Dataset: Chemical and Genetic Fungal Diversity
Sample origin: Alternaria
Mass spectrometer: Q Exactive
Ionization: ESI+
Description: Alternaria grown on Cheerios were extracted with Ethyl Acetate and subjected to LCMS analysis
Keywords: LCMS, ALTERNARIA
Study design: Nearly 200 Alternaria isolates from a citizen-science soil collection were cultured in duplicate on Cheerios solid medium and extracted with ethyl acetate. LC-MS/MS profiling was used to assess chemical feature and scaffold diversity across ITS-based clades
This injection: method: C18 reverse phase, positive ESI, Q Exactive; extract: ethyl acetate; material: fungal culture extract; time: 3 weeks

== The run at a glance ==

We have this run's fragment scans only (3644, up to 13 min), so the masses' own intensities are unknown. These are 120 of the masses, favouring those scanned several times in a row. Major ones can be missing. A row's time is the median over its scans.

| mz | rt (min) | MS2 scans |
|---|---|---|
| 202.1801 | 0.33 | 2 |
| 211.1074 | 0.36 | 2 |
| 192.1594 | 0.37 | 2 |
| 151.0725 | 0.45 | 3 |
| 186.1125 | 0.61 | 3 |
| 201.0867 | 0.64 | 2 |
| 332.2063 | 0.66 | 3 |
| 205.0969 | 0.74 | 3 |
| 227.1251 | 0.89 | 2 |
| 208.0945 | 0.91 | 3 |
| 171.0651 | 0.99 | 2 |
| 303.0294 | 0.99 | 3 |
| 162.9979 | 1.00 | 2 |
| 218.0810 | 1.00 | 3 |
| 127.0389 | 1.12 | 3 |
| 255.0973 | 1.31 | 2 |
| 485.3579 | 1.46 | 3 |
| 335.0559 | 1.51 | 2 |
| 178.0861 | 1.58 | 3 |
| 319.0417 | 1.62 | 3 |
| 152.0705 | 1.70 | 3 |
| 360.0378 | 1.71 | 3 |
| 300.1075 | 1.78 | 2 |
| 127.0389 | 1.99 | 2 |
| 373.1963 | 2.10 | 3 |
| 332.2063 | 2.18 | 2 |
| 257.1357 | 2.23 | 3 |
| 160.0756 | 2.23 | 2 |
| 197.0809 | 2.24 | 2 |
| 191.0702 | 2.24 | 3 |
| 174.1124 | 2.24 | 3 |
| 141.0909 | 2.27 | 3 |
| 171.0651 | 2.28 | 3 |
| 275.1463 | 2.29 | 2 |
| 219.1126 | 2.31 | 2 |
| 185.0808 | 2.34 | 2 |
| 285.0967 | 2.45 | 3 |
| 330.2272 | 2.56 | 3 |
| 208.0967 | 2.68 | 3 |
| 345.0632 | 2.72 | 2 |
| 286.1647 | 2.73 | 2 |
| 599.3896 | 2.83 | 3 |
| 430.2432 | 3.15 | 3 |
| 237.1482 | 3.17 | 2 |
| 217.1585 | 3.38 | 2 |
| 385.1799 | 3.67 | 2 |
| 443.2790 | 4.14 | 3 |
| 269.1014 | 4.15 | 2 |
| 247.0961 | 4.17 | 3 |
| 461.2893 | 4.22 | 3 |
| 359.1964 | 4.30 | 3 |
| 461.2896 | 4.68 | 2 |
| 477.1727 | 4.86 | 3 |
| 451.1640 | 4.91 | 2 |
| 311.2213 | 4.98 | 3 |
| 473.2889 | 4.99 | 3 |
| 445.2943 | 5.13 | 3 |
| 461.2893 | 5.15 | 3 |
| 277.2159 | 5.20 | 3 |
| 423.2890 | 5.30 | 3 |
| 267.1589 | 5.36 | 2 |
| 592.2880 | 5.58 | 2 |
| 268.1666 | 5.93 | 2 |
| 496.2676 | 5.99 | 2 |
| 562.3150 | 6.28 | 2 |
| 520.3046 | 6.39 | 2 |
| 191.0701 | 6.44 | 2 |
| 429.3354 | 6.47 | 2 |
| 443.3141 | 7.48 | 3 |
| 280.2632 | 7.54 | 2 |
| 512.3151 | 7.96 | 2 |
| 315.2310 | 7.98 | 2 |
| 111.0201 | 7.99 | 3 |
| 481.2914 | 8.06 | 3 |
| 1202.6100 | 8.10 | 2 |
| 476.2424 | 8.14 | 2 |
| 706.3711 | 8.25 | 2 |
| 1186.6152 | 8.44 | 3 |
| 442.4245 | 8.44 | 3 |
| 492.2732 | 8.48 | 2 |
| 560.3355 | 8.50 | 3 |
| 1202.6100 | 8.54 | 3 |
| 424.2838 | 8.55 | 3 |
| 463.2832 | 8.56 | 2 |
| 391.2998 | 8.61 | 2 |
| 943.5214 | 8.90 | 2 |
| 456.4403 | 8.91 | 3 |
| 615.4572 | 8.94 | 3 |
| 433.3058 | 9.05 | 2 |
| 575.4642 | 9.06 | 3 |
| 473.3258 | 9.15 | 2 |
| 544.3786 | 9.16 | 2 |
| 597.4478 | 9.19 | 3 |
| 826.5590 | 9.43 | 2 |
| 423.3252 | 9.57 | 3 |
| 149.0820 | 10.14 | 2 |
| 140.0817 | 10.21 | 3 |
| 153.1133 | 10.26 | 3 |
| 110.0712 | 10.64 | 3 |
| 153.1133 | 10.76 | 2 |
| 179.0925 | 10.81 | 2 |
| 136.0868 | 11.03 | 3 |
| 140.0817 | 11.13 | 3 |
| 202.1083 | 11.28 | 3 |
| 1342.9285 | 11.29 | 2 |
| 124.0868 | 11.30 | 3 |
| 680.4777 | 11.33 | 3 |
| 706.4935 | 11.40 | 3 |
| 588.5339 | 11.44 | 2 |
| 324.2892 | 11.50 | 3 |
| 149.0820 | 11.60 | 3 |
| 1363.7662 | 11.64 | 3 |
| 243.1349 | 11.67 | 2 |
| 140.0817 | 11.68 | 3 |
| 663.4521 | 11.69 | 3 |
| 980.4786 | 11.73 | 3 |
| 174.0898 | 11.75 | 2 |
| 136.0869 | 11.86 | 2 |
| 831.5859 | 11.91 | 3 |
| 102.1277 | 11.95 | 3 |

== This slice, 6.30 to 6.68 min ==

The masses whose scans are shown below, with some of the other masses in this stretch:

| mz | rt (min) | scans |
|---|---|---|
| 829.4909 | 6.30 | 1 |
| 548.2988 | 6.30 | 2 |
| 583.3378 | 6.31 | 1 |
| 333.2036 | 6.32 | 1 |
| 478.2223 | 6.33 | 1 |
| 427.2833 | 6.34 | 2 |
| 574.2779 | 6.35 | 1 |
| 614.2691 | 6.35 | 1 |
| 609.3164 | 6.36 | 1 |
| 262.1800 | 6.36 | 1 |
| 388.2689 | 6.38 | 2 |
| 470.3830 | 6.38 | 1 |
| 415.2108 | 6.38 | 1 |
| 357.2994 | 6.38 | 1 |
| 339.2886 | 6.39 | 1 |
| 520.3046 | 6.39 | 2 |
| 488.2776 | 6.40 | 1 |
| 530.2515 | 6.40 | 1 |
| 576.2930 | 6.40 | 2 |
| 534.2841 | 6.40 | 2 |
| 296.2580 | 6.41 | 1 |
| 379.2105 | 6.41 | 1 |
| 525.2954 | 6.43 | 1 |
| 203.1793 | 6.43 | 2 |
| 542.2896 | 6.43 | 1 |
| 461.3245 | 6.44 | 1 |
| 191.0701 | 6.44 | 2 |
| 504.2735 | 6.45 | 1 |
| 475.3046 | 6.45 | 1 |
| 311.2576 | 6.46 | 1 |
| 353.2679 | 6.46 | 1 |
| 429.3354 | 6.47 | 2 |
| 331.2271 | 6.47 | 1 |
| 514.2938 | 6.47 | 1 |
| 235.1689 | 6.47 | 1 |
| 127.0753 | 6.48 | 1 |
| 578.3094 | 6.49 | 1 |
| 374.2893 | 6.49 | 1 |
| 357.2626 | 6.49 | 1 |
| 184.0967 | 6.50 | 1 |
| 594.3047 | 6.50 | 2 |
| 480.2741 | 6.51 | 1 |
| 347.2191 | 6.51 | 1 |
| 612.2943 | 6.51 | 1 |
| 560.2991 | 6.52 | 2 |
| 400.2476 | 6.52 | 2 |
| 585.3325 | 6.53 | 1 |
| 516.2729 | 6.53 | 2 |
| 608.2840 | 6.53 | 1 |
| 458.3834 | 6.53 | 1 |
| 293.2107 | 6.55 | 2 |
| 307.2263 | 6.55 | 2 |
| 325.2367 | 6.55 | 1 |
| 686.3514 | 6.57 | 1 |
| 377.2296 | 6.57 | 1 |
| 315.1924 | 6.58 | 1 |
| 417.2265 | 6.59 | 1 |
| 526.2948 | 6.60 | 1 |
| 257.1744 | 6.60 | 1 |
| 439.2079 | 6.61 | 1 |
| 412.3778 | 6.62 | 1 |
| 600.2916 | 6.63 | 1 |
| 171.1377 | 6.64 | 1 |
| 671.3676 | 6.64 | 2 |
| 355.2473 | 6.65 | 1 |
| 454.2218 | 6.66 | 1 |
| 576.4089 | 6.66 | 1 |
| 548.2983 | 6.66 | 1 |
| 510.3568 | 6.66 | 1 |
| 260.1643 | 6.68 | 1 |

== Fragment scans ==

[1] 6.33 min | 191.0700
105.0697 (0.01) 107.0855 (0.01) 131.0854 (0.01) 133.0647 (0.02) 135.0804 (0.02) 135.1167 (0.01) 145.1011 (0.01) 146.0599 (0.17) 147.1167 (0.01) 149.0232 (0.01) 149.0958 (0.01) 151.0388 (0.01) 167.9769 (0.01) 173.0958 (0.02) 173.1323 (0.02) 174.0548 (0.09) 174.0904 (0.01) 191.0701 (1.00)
Tentative composition C11H11O3+.

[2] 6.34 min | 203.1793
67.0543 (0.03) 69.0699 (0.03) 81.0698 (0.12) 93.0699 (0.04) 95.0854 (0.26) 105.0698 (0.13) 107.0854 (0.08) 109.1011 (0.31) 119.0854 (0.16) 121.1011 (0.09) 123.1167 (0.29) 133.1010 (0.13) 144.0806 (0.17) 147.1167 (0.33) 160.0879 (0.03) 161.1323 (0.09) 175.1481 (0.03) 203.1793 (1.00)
The ion is C15H23+.
Peak assignments:
m/z 203.1793 precursor
m/z 175.1481 C13H19+
m/z 161.1323 C12H17+
m/z 147.1167 C11H15+
m/z 133.1010 C10H13+
m/z 123.1167 C9H15+
m/z 119.0854 C9H11+
m/z 109.1011 C8H13+
m/z 107.0854 C8H11+
m/z 105.0698 C8H9+
m/z 95.0854 C7H11+
m/z 93.0699 C7H9+
m/z 81.0698 C6H9+
m/z 69.0699 C5H9+
m/z 67.0543 C5H7+

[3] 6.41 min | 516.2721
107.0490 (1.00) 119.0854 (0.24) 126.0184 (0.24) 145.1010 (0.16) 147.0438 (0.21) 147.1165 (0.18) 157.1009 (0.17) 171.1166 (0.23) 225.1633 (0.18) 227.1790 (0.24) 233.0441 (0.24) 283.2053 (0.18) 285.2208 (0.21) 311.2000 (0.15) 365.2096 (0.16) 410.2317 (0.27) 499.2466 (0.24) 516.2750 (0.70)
Tentative composition C32H38NO5+. Another ion of the same compound would help confirm this.
Peak assignments:
m/z 516.2750 precursor
m/z 499.2466 C32H35O5+
m/z 410.2317 C25H32NO4+
m/z 365.2096 C24H29O3+
m/z 311.2000 C21H27O2+
m/z 285.2208 C20H29O+
m/z 283.2053 C20H27O+
m/z 233.0441 C12H9O5+
m/z 227.1790 C17H23+
m/z 225.1633 C17H21+
m/z 171.1166 C13H15+
m/z 157.1009 C12H13+
m/z 147.1165 C11H15+
m/z 147.0438 C9H7O2+
m/z 145.1010 C11H13+
m/z 126.0184 C5H4NO3+
m/z 119.0854 C9H11+
m/z 107.0490 C7H7O+

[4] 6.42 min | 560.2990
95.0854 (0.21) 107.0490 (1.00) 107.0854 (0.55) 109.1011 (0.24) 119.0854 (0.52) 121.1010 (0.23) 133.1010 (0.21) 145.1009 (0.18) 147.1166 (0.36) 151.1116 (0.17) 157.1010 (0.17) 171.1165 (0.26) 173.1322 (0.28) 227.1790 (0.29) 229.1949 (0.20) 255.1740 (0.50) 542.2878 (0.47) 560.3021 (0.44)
Tentative composition C34H42NO6+.
Peak assignments:
m/z 560.3021 precursor
m/z 542.2878 C34H40NO5+
m/z 255.1740 C18H23O+
m/z 229.1949 C17H25+
m/z 227.1790 C17H23+
m/z 173.1322 C13H17+
m/z 171.1165 C13H15+
m/z 157.1010 C12H13+
m/z 151.1116 C10H15O+
m/z 147.1166 C11H15+
m/z 145.1009 C11H13+
m/z 133.1010 C10H13+
m/z 119.0854 C9H11+
m/z 109.1011 C8H13+
m/z 107.0854 C8H11+
m/z 107.0490 C7H7O+
m/z 95.0854 C7H11+

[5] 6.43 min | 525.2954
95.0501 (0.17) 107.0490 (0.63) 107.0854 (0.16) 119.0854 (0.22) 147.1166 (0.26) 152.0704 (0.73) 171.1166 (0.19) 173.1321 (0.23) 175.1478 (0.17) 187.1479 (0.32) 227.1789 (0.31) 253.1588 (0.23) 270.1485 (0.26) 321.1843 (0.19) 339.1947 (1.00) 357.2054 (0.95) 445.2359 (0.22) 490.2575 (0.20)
Tentative composition C26H47NaO7P+. Another ion of the same compound would help confirm this.
Peak assignments:
m/z 445.2359 C22H38O7P+
m/z 253.1588 C18H21O+
m/z 227.1789 C17H23+
m/z 187.1479 C14H19+
m/z 175.1478 C13H19+
m/z 173.1321 C13H17+
m/z 171.1166 C13H15+
m/z 147.1166 C11H15+
m/z 119.0854 C9H11+
m/z 107.0854 C8H11+
m/z 107.0490 C7H7O+

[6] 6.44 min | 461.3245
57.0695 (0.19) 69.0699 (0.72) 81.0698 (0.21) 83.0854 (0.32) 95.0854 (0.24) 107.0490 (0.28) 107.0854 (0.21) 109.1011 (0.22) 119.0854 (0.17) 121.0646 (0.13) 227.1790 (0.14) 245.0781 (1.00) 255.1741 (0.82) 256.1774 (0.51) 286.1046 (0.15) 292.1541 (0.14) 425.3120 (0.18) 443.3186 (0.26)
Tentative composition C28H45O5+. This scan alone may not settle the call.
Peak assignments:
m/z 255.1741 C18H23O+
m/z 227.1790 C17H23+
m/z 121.0646 C8H9O+
m/z 119.0854 C9H11+
m/z 109.1011 C8H13+
m/z 107.0854 C8H11+
m/z 107.0490 C7H7O+
m/z 95.0854 C7H11+
m/z 83.0854 C6H11+
m/z 81.0698 C6H9+
m/z 69.0699 C5H9+
m/z 57.0695 C4H9+

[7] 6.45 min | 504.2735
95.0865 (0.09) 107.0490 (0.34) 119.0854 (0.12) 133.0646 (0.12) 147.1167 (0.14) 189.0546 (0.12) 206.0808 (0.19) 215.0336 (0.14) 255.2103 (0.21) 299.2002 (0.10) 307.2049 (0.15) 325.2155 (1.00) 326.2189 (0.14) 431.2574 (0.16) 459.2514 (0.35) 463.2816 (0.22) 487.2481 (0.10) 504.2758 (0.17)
Precursor ion composition C31H38NO5+; no structure assigned.
Peak assignments:
m/z 504.2758 precursor
m/z 487.2481 C31H35O5+
m/z 459.2514 C30H35O4+
m/z 431.2574 C29H35O3+
m/z 325.2155 C22H29O2+
m/z 307.2049 C22H27O+
m/z 299.2002 C20H27O2+
m/z 255.2103 C19H27+
m/z 215.0336 C12H7O4+
m/z 206.0808 C11H12NO3+
m/z 189.0546 C11H9O3+
m/z 147.1167 C11H15+
m/z 133.0646 C9H9O+
m/z 119.0854 C9H11+
m/z 107.0490 C7H7O+

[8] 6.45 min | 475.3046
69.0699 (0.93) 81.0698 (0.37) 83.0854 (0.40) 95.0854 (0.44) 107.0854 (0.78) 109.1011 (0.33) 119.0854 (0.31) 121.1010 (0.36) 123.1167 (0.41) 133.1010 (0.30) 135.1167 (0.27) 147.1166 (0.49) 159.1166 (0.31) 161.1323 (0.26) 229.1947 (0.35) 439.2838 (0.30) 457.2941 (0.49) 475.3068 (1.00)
The ion is C28H43O6+.
Peak assignments:
m/z 475.3068 precursor
m/z 457.2941 C28H41O5+
m/z 439.2838 C28H39O4+
m/z 229.1947 C17H25+
m/z 161.1323 C12H17+
m/z 159.1166 C12H15+
m/z 147.1166 C11H15+
m/z 135.1167 C10H15+
m/z 133.1010 C10H13+
m/z 123.1167 C9H15+
m/z 119.0854 C9H11+
m/z 109.1011 C8H13+
m/z 107.0854 C8H11+
m/z 95.0854 C7H11+
m/z 83.0854 C6H11+
m/z 81.0698 C6H9+
m/z 69.0699 C5H9+

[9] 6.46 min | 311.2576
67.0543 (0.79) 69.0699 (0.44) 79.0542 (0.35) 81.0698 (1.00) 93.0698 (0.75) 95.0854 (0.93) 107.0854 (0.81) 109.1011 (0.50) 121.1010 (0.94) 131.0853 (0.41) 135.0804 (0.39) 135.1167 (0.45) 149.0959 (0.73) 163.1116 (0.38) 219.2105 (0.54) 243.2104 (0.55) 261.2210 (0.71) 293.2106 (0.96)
The ion is C19H35O3+.
Peak assignments:
m/z 261.2210 C18H29O+
m/z 243.2104 C18H27+
m/z 219.2105 C16H27+
m/z 163.1116 C11H15O+
m/z 149.0959 C10H13O+
m/z 135.1167 C10H15+
m/z 135.0804 C9H11O+
m/z 131.0853 C10H11+
m/z 109.1011 C8H13+
m/z 107.0854 C8H11+
m/z 95.0854 C7H11+
m/z 93.0698 C7H9+
m/z 81.0698 C6H9+
m/z 79.0542 C6H7+
m/z 69.0699 C5H9+
m/z 67.0543 C5H7+

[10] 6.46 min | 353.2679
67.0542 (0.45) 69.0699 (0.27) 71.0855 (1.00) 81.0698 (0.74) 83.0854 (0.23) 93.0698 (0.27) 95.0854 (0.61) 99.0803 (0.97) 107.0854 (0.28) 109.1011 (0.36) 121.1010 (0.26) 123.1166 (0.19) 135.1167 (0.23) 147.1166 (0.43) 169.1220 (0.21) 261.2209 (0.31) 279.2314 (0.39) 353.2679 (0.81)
The ion is C21H37O4+.
Peak assignments:
m/z 353.2679 precursor
m/z 279.2314 C18H31O2+
m/z 261.2209 C18H29O+
m/z 169.1220 C10H17O2+
m/z 147.1166 C11H15+
m/z 135.1167 C10H15+
m/z 123.1166 C9H15+
m/z 109.1011 C8H13+
m/z 107.0854 C8H11+
m/z 99.0803 C6H11O+
m/z 95.0854 C7H11+
m/z 93.0698 C7H9+
m/z 83.0854 C6H11+
m/z 81.0698 C6H9+
m/z 71.0855 C5H11+
m/z 69.0699 C5H9+
m/z 67.0542 C5H7+

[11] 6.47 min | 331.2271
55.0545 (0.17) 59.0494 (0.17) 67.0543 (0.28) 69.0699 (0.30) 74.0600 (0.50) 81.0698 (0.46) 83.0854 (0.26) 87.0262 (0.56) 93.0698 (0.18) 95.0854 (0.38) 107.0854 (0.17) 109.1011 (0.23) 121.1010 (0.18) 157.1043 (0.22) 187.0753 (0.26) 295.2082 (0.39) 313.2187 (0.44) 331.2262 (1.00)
The ion is C21H31O3+. This scan alone may not settle the call.
Structure candidates for C21H30O3 [M+H]+, most likely first:
Bezisterim, C#CC1(O)CCC2C3C(O)C=C4CC(O)CCC4(C)C3CCC21C: 0.10
CC=C(C)C1C(C)=CC2C(O)CCC(C)C2C1=CC=CCC(=O)O: 0.06
not listed: 0.84
Peak assignments:
m/z 331.2262 precursor
m/z 187.0753 C12H11O2+
m/z 109.1011 C8H13+
m/z 107.0854 C8H11+
m/z 95.0854 C7H11+
m/z 93.0698 C7H9+
m/z 83.0854 C6H11+
m/z 81.0698 C6H9+
m/z 69.0699 C5H9+
m/z 67.0543 C5H7+
m/z 59.0494 C3H7O+
m/z 55.0545 C4H7+

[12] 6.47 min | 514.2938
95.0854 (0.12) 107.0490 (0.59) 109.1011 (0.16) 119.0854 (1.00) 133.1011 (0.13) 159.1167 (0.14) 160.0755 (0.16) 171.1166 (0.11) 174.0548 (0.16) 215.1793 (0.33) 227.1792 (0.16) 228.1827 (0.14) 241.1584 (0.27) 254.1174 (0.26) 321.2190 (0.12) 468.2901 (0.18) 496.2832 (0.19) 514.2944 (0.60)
Tentative composition C33H40NO4+.
Peak assignments:
m/z 514.2944 precursor
m/z 496.2832 C33H38NO3+
m/z 468.2901 C32H38NO2+
m/z 254.1174 C16H16NO2+
m/z 241.1584 C17H21O+
m/z 227.1792 C17H23+
m/z 215.1793 C16H23+
m/z 174.0548 C10H8NO2+
m/z 171.1166 C13H15+
m/z 160.0755 C10H10NO+
m/z 159.1167 C12H15+
m/z 133.1011 C10H13+
m/z 119.0854 C9H11+
m/z 109.1011 C8H13+
m/z 107.0490 C7H7O+
m/z 95.0854 C7H11+

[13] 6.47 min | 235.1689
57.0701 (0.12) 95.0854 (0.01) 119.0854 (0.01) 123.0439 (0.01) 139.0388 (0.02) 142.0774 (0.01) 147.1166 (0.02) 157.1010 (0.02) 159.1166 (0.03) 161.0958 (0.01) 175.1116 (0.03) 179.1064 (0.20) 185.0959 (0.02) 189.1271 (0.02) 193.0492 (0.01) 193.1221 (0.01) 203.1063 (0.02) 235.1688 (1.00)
Likely 3,5-Ditert-butyl-4-hydroxybenzaldehyde, CC(C)(C)c1cc(C=O)cc(C(C)(C)C)c1O (C15H22O2, [M+H]+).
Structure candidates for C15H22O2 [M+H]+, most likely first:
3,5-Ditert-butyl-4-hydroxybenzaldehyde, CC(C)(C)c1cc(C=O)cc(C(C)(C)C)c1O: 0.78
3,5-Di-tert-butylsalicylaldehyde, CC(C)(C)c1cc(C=O)c(O)c(C(C)(C)C)c1: 0.14
not listed: 0.08
Peak assignments:
m/z 235.1688 precursor
m/z 193.1221 C12H17O2+
m/z 189.1271 C13H17O+
m/z 179.1064 C11H15O2+ (piece *c1cc(C=O)cc(C(C)(C)C)c1O)
m/z 175.1116 C12H15O+
m/z 161.0958 C11H13O+
m/z 159.1166 C12H15+
m/z 157.1010 C12H13+
m/z 147.1166 C11H15+
m/z 123.0439 C7H7O2+
m/z 119.0854 C9H11+
m/z 95.0854 C7H11+
m/z 57.0701 C4H9+ (piece *C(C)(C)C)

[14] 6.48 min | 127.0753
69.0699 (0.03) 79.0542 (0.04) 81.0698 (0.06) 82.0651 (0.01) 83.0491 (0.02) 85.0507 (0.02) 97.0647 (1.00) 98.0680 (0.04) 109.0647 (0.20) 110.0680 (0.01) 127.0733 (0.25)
The ion is C7H11O2+.
Peak assignments:
m/z 109.0647 C7H9O+
m/z 97.0647 C6H9O+
m/z 81.0698 C6H9+

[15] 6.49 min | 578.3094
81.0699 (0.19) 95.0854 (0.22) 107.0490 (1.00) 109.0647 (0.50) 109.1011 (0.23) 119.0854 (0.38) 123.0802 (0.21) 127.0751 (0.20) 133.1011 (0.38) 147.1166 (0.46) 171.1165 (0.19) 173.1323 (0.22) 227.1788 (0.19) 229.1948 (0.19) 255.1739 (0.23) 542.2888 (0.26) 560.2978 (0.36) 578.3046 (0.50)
Precursor loses H2O to 560.2978, 2 H2O to 542.2888. Ranked ion formulas (unconfirmed): C34H44NO7+, score 0.64; C27H49NO10P+, score 0.21; C32H45NNaO7+, score 0.10. If C34H44NO7+: assigned product ions: 542.2888 C34H40NO5+, 255.1739 C18H23O+, 229.1948 C17H25+, 227.1788 C17H23+, 173.1323 C13H17+, 171.1165 C13H15+, 147.1166 C11H15+, 133.1011 C10H13+, 127.0751 C7H11O2+, 123.0802 C8H11O+, 119.0854 C9H11+, 109.1011 C8H13+, 109.0647 C7H9O+, 107.0490 C7H7O+, 95.0854 C7H11+, 81.0699 C6H9+. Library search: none.

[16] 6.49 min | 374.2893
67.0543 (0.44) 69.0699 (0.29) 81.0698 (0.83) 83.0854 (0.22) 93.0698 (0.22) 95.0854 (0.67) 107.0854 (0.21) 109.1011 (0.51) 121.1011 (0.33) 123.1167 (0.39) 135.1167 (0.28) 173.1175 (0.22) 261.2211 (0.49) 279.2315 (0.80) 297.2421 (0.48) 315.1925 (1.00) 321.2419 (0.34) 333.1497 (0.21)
Likely formula C20H36O5 ([M+NH4]+, ion C20H40NO5+).
Peak assignments:
m/z 321.2419 C20H33O3+
m/z 297.2421 C18H33O3+
m/z 279.2315 C18H31O2+
m/z 261.2211 C18H29O+
m/z 173.1175 C9H17O3+
m/z 135.1167 C10H15+
m/z 123.1167 C9H15+
m/z 109.1011 C8H13+
m/z 107.0854 C8H11+
m/z 95.0854 C7H11+
m/z 93.0698 C7H9+
m/z 83.0854 C6H11+
m/z 81.0698 C6H9+
m/z 69.0699 C5H9+
m/z 67.0543 C5H7+

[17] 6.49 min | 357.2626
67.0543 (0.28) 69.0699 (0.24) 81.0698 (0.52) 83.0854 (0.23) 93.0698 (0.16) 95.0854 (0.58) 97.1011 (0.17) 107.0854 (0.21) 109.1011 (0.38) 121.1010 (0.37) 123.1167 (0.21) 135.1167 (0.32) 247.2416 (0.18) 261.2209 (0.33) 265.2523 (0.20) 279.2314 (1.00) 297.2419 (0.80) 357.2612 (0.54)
Appears at about the same time as scan 16, and the two masses fit one molecule, C20H36O5, as [M+NH4]+ there and [M+H]+ here. The ion is then C20H37O5+.
Peak assignments:
m/z 357.2612 precursor
m/z 297.2419 C18H33O3+
m/z 279.2314 C18H31O2+
m/z 265.2523 C18H33O+
m/z 261.2209 C18H29O+
m/z 247.2416 C18H31+
m/z 135.1167 C10H15+
m/z 123.1167 C9H15+
m/z 109.1011 C8H13+
m/z 107.0854 C8H11+
m/z 97.1011 C7H13+
m/z 95.0854 C7H11+
m/z 93.0698 C7H9+
m/z 83.0854 C6H11+
m/z 81.0698 C6H9+
m/z 69.0699 C5H9+
m/z 67.0543 C5H7+

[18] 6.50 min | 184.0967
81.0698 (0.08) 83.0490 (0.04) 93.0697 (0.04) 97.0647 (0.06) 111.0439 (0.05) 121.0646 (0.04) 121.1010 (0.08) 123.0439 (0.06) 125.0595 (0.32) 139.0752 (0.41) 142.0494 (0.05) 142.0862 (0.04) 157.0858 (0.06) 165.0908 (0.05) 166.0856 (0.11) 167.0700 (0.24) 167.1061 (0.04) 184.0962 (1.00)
Likely formula C9H13NO3 ([M+H]+, ion C9H14NO3+).
Structure candidates for C9H13NO3 [M+H]+, most likely first:
3-Aipta, CC(=O)C1=C(O)C(C(C)C)NC1=O: 0.20
not listed: 0.80
Peak assignments:
m/z 184.0962 precursor
m/z 167.0700 C9H11O3+
m/z 166.0856 C9H12NO2+
m/z 157.0858 C8H13O3+
m/z 142.0862 C7H12NO2+
m/z 142.0494 C6H8NO3+
m/z 139.0752 C8H11O2+
m/z 125.0595 C7H9O2+
m/z 123.0439 C7H7O2+
m/z 121.0646 C8H9O+
m/z 111.0439 C6H7O2+
m/z 97.0647 C6H9O+
m/z 93.0697 C7H9+
m/z 83.0490 C5H7O+
m/z 81.0698 C6H9+

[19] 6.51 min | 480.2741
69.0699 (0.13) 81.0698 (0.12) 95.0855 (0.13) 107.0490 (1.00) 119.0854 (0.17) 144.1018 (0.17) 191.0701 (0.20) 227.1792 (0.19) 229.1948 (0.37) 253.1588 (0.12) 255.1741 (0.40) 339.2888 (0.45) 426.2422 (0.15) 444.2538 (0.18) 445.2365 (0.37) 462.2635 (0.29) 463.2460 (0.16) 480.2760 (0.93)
The ion is C29H38NO5+.
Peak assignments:
m/z 480.2760 precursor
m/z 463.2460 C29H35O5+
m/z 462.2635 C29H36NO4+
m/z 445.2365 C29H33O4+
m/z 444.2538 C29H34NO3+
m/z 426.2422 C29H32NO2+
m/z 255.1741 C18H23O+
m/z 253.1588 C18H21O+
m/z 229.1948 C17H25+
m/z 227.1792 C17H23+
m/z 191.0701 C11H11O3+
m/z 144.1018 C7H14NO2+
m/z 119.0854 C9H11+
m/z 107.0490 C7H7O+
m/z 95.0855 C7H11+
m/z 81.0698 C6H9+
m/z 69.0699 C5H9+

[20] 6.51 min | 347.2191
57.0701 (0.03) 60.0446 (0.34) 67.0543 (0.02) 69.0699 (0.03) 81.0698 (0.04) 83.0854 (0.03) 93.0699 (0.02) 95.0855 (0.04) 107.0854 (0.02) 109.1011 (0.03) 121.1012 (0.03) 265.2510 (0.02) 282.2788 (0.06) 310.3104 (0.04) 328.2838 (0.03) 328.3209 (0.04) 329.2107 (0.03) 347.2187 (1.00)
The ion is C19H32NaO4+. Another ion of the same compound would help confirm this.

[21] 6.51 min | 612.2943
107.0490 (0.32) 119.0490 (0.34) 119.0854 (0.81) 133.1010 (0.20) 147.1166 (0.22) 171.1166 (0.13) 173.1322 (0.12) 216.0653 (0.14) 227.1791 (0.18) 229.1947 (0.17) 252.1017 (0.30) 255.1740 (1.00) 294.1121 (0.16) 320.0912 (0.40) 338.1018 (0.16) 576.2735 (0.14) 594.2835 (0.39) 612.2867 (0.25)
Precursor loses H2O to 594.2835, 2 H2O to 576.2735. Ranked ion formulas (unconfirmed): C37H42NO7+, score 0.86. If C37H42NO7+: fragments: 594.2835 C37H40NO6+, 576.2735 C37H38NO5+, 338.1018 C19H16NO5+, 320.0912 C19H14NO4+, 294.1121 C18H16NO3+, 255.1740 C18H23O+, 252.1017 C16H14NO2+, 229.1947 C17H25+, 227.1791 C17H23+, 216.0653 C12H10NO3+, 173.1322 C13H17+, 171.1166 C13H15+, 147.1166 C11H15+, 133.1010 C10H13+, 119.0854 C9H11+, 119.0490 C8H7O+, 107.0490 C7H7O+. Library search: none.

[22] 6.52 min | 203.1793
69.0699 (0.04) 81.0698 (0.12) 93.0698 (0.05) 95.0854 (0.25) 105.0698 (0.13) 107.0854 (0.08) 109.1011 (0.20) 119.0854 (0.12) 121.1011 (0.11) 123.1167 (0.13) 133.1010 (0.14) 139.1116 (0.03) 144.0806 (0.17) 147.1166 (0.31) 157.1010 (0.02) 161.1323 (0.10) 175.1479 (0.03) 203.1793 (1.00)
The ion is C15H23+.
Peak assignments:
m/z 203.1793 precursor
m/z 175.1479 C13H19+
m/z 161.1323 C12H17+
m/z 147.1166 C11H15+
m/z 133.1010 C10H13+
m/z 123.1167 C9H15+
m/z 119.0854 C9H11+
m/z 109.1011 C8H13+
m/z 107.0854 C8H11+
m/z 105.0698 C8H9+
m/z 95.0854 C7H11+
m/z 93.0698 C7H9+
m/z 81.0698 C6H9+
m/z 69.0699 C5H9+

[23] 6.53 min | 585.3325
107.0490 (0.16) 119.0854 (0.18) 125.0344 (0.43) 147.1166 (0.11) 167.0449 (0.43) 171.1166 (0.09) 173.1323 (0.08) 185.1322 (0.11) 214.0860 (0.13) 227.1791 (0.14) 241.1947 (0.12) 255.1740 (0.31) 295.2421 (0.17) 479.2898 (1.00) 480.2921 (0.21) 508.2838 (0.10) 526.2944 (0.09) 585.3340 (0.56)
Tentative composition C36H45N2O5+. Another ion of the same compound would help confirm this.
Peak assignments:
m/z 585.3340 precursor
m/z 526.2944 C34H40NO4+
m/z 508.2838 C34H38NO3+
m/z 479.2898 C29H39N2O4+
m/z 295.2421 C22H31+
m/z 255.1740 C18H23O+
m/z 241.1947 C18H25+
m/z 227.1791 C17H23+
m/z 214.0860 C13H12NO2+
m/z 185.1322 C14H17+
m/z 173.1323 C13H17+
m/z 171.1166 C13H15+
m/z 167.0449 C7H7N2O3+
m/z 147.1166 C11H15+
m/z 125.0344 C5H5N2O2+
m/z 119.0854 C9H11+
m/z 107.0490 C7H7O+

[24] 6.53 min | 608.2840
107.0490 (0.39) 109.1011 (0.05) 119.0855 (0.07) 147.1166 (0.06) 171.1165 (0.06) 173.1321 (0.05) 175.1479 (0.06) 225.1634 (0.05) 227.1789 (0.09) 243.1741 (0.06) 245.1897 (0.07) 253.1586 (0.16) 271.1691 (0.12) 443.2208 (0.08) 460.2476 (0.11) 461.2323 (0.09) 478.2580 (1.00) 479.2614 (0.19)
By mass alone: 173.1321 C13H17+, 171.1165 C13H15+, 147.1166 C11H15+, 119.0855 C9H11+, 107.0490 C7H7O+. Formula: undetermined. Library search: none.

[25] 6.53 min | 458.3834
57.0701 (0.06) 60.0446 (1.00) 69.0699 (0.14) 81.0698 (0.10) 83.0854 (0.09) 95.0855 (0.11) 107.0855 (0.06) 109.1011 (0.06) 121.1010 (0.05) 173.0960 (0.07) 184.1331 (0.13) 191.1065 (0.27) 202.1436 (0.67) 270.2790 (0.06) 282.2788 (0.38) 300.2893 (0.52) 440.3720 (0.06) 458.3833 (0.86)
A weak lead: Cer 26:0;O5, C26H53NO6, [M+H-H2O]+.
Peak assignments:
m/z 458.3833 precursor
m/z 440.3720 C26H50NO4+
m/z 300.2893 C18H38NO2+
m/z 282.2788 C18H36NO+
m/z 270.2790 C17H36NO+
m/z 202.1436 C10H20NO3+
m/z 191.1065 C12H15O2+
m/z 184.1331 C10H18NO2+
m/z 173.0960 C12H13O+
m/z 109.1011 C8H13+
m/z 107.0855 C8H11+
m/z 95.0855 C7H11+
m/z 83.0854 C6H11+
m/z 81.0698 C6H9+
m/z 69.0699 C5H9+
m/z 60.0446 C2H6NO+
m/z 57.0701 C4H9+

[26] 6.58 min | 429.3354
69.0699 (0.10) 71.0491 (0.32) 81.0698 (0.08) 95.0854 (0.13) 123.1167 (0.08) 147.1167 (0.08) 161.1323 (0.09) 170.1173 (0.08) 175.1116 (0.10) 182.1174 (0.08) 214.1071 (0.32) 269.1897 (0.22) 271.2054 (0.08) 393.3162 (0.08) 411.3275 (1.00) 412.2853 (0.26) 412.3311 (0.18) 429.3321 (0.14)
Likely formula C28H44O3 ([M+H]+, ion C28H45O3+).

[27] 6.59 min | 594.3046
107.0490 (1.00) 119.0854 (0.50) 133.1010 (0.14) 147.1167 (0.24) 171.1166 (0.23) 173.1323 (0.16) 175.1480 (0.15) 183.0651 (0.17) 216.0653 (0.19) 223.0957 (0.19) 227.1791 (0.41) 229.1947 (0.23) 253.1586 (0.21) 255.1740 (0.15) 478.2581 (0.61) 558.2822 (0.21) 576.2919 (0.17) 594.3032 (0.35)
By mass alone: 173.1323 C13H17+, 171.1166 C13H15+, 147.1167 C11H15+, 133.1010 C10H13+, 119.0854 C9H11+, 107.0490 C7H7O+. Formula: undetermined. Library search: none.

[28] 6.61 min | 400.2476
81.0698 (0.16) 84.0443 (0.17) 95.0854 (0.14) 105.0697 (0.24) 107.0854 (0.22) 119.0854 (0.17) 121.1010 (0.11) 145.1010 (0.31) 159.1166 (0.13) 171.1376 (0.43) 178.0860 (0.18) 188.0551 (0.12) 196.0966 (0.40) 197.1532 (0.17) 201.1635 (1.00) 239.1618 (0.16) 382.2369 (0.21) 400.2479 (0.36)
Formula C24H33NO4, ion [M+H]+. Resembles Altersetin (CC=CC=CC1C=CC2CC(C)CCC2C1(C)C(O)=C1C(=O)C(C(C)O)N=C1O) but not peak for peak; possibly an isomer. Could also be CC=CC=CC1C=CC2CC(C)CCC2C1(C)C(=O)c1c(O)[nH]c(C(C)O)c1O. Class: Organoheterocyclic compounds > Pyrrolines.
Peak assignments:
m/z 400.2479 precursor
m/z 382.2369 C24H32NO3+
m/z 201.1635 C15H21+
m/z 196.0966 C10H14NO3+
m/z 178.0860 C10H12NO2+
m/z 159.1166 C12H15+
m/z 145.1010 C11H13+
m/z 119.0854 C9H11+
m/z 107.0854 C8H11+
m/z 105.0697 C8H9+
m/z 95.0854 C7H11+
m/z 84.0443 C4H6NO+
m/z 81.0698 C6H9+

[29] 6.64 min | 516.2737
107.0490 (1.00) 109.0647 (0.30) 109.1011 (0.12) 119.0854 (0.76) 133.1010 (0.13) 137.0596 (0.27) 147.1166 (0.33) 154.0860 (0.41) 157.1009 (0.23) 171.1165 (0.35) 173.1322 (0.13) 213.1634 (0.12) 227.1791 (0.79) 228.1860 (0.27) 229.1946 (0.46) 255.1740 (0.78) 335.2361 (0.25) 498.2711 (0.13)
Tentative composition C32H38NO5+. Another ion of the same compound would help confirm this.
Peak assignments:
m/z 335.2361 C24H31O+
m/z 255.1740 C18H23O+
m/z 229.1946 C17H25+
m/z 228.1860 C17H24+•
m/z 227.1791 C17H23+
m/z 213.1634 C16H21+
m/z 173.1322 C13H17+
m/z 171.1165 C13H15+
m/z 157.1009 C12H13+
m/z 154.0860 C8H12NO2+
m/z 147.1166 C11H15+
m/z 137.0596 C8H9O2+
m/z 133.1010 C10H13+
m/z 119.0854 C9H11+
m/z 109.1011 C8H13+
m/z 109.0647 C7H9O+
m/z 107.0490 C7H7O+

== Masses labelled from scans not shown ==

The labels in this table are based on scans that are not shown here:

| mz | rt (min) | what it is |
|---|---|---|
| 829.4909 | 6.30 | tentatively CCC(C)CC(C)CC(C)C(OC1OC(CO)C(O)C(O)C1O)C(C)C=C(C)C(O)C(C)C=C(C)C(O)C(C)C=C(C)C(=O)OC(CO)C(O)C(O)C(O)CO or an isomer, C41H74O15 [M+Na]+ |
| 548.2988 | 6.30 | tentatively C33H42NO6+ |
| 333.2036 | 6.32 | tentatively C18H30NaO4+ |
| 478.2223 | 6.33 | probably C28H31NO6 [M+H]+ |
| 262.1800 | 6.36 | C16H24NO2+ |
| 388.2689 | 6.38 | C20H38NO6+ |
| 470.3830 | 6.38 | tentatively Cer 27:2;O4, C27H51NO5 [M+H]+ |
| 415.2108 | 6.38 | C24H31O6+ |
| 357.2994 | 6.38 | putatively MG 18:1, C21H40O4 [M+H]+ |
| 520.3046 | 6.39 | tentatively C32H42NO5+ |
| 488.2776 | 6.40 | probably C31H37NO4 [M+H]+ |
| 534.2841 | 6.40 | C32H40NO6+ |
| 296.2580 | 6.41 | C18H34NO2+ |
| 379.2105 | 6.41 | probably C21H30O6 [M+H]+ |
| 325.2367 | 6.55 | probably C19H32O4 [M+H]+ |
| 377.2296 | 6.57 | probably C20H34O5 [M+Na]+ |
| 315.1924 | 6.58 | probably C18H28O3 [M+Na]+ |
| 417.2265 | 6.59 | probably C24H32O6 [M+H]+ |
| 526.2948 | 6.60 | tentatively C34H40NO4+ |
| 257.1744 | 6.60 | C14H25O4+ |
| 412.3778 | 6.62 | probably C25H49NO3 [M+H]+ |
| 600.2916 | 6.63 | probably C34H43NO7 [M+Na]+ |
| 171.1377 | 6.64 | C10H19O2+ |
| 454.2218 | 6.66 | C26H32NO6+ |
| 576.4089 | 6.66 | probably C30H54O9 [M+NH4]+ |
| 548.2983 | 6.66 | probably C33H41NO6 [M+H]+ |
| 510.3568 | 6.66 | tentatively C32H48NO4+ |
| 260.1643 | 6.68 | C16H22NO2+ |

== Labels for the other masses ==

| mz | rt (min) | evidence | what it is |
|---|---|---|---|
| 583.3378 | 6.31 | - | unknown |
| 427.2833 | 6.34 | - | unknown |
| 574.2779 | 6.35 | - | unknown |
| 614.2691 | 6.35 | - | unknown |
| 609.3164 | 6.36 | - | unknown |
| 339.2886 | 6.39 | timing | probably [M+H-H2O]+ of the molecule that gives 357.2994 (putatively MG 18:1) |
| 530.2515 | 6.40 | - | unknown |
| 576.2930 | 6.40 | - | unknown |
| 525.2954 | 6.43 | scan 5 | tentatively C26H47NaO7P+ |
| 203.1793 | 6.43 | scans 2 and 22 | C15H23+ |
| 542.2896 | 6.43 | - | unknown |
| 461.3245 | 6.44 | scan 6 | tentatively C28H45O5+ |
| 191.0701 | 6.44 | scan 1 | tentatively C11H11O3+ |
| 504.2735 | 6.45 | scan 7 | C31H38NO5+ |
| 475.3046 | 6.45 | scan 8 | C28H43O6+ |
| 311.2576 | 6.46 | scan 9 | C19H35O3+ |
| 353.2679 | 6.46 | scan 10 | C21H37O4+ |
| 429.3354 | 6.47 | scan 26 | probably C28H44O3 [M+H]+ |
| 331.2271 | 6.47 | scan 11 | probably C21H31O3+ |
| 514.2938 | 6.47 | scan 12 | tentatively C33H40NO4+ |
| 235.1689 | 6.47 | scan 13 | likely 3,5-Ditert-butyl-4-hydroxybenzaldehyde, C15H22O2 [M+H]+, usually a lab contaminant |
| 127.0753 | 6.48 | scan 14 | C7H11O2+ |
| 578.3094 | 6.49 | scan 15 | unknown |
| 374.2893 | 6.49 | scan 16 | probably C20H36O5 [M+NH4]+ |
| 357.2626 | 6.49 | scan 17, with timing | probably [M+H]+ of the molecule that gives 374.2893 (C20H36O5) |
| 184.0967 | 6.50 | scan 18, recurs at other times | probably C9H13NO3 [M+H]+ (perhaps background, or a peak's tail) |
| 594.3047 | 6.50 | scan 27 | unknown |
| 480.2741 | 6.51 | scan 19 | C29H38NO5+ |
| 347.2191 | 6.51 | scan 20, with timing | probably [M+Na]+ of the molecule that gives 325.2367 (C19H32O4) |
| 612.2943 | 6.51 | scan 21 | unknown |
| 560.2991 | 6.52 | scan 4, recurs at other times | tentatively C34H42NO6+ (perhaps background, or a peak's tail) |
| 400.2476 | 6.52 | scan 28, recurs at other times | tentatively Altersetin or an isomer, C24H33NO4 [M+H]+ (perhaps background, or a peak's tail) |
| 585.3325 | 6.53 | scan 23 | tentatively C36H45N2O5+ |
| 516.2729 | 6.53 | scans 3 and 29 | tentatively C32H38NO5+ |
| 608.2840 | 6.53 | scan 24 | unknown |
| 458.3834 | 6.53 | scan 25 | tentatively Cer 26:0;O5, C26H53NO6 [M+H-H2O]+ |
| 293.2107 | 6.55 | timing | probably [M+H]+ of the molecule that gives 315.1924 (C18H28O3) |
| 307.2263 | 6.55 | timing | probably [M+H-H2O]+ of the molecule that gives 325.2367 (C19H32O4) |
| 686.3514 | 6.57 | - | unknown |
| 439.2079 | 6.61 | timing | probably [M+Na]+ of the molecule that gives 417.2265 (C24H32O6) |
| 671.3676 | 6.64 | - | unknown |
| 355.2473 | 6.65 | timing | probably [M+H]+ of the molecule that gives 377.2296 (C20H34O5) |

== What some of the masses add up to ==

- At 6.38 min, 2 masses probably come from one molecule, putatively MG 18:1 (C21H40O4): 357.2994 [M+H]+ and 339.2886 [M+H-H2O]+.
- At 6.49 min, 2 masses probably come from one molecule, C20H36O5: 374.2893 [M+NH4]+ and 357.2626 [M+H]+.
- At 6.55 min, 3 masses probably come from one molecule, C19H32O4: 325.2367 [M+H]+, 347.2191 [M+Na]+ and 307.2263 [M+H-H2O]+.
- At 6.57 min, 2 masses probably come from one molecule, C20H34O5: 377.2296 [M+Na]+ and 355.2473 [M+H]+.
- At 6.58 min, 2 masses probably come from one molecule, C18H28O3: 315.1924 [M+Na]+ and 293.2107 [M+H]+.
- At 6.59 min, 2 masses probably come from one molecule, C24H32O6: 417.2265 [M+H]+ and 439.2079 [M+Na]+.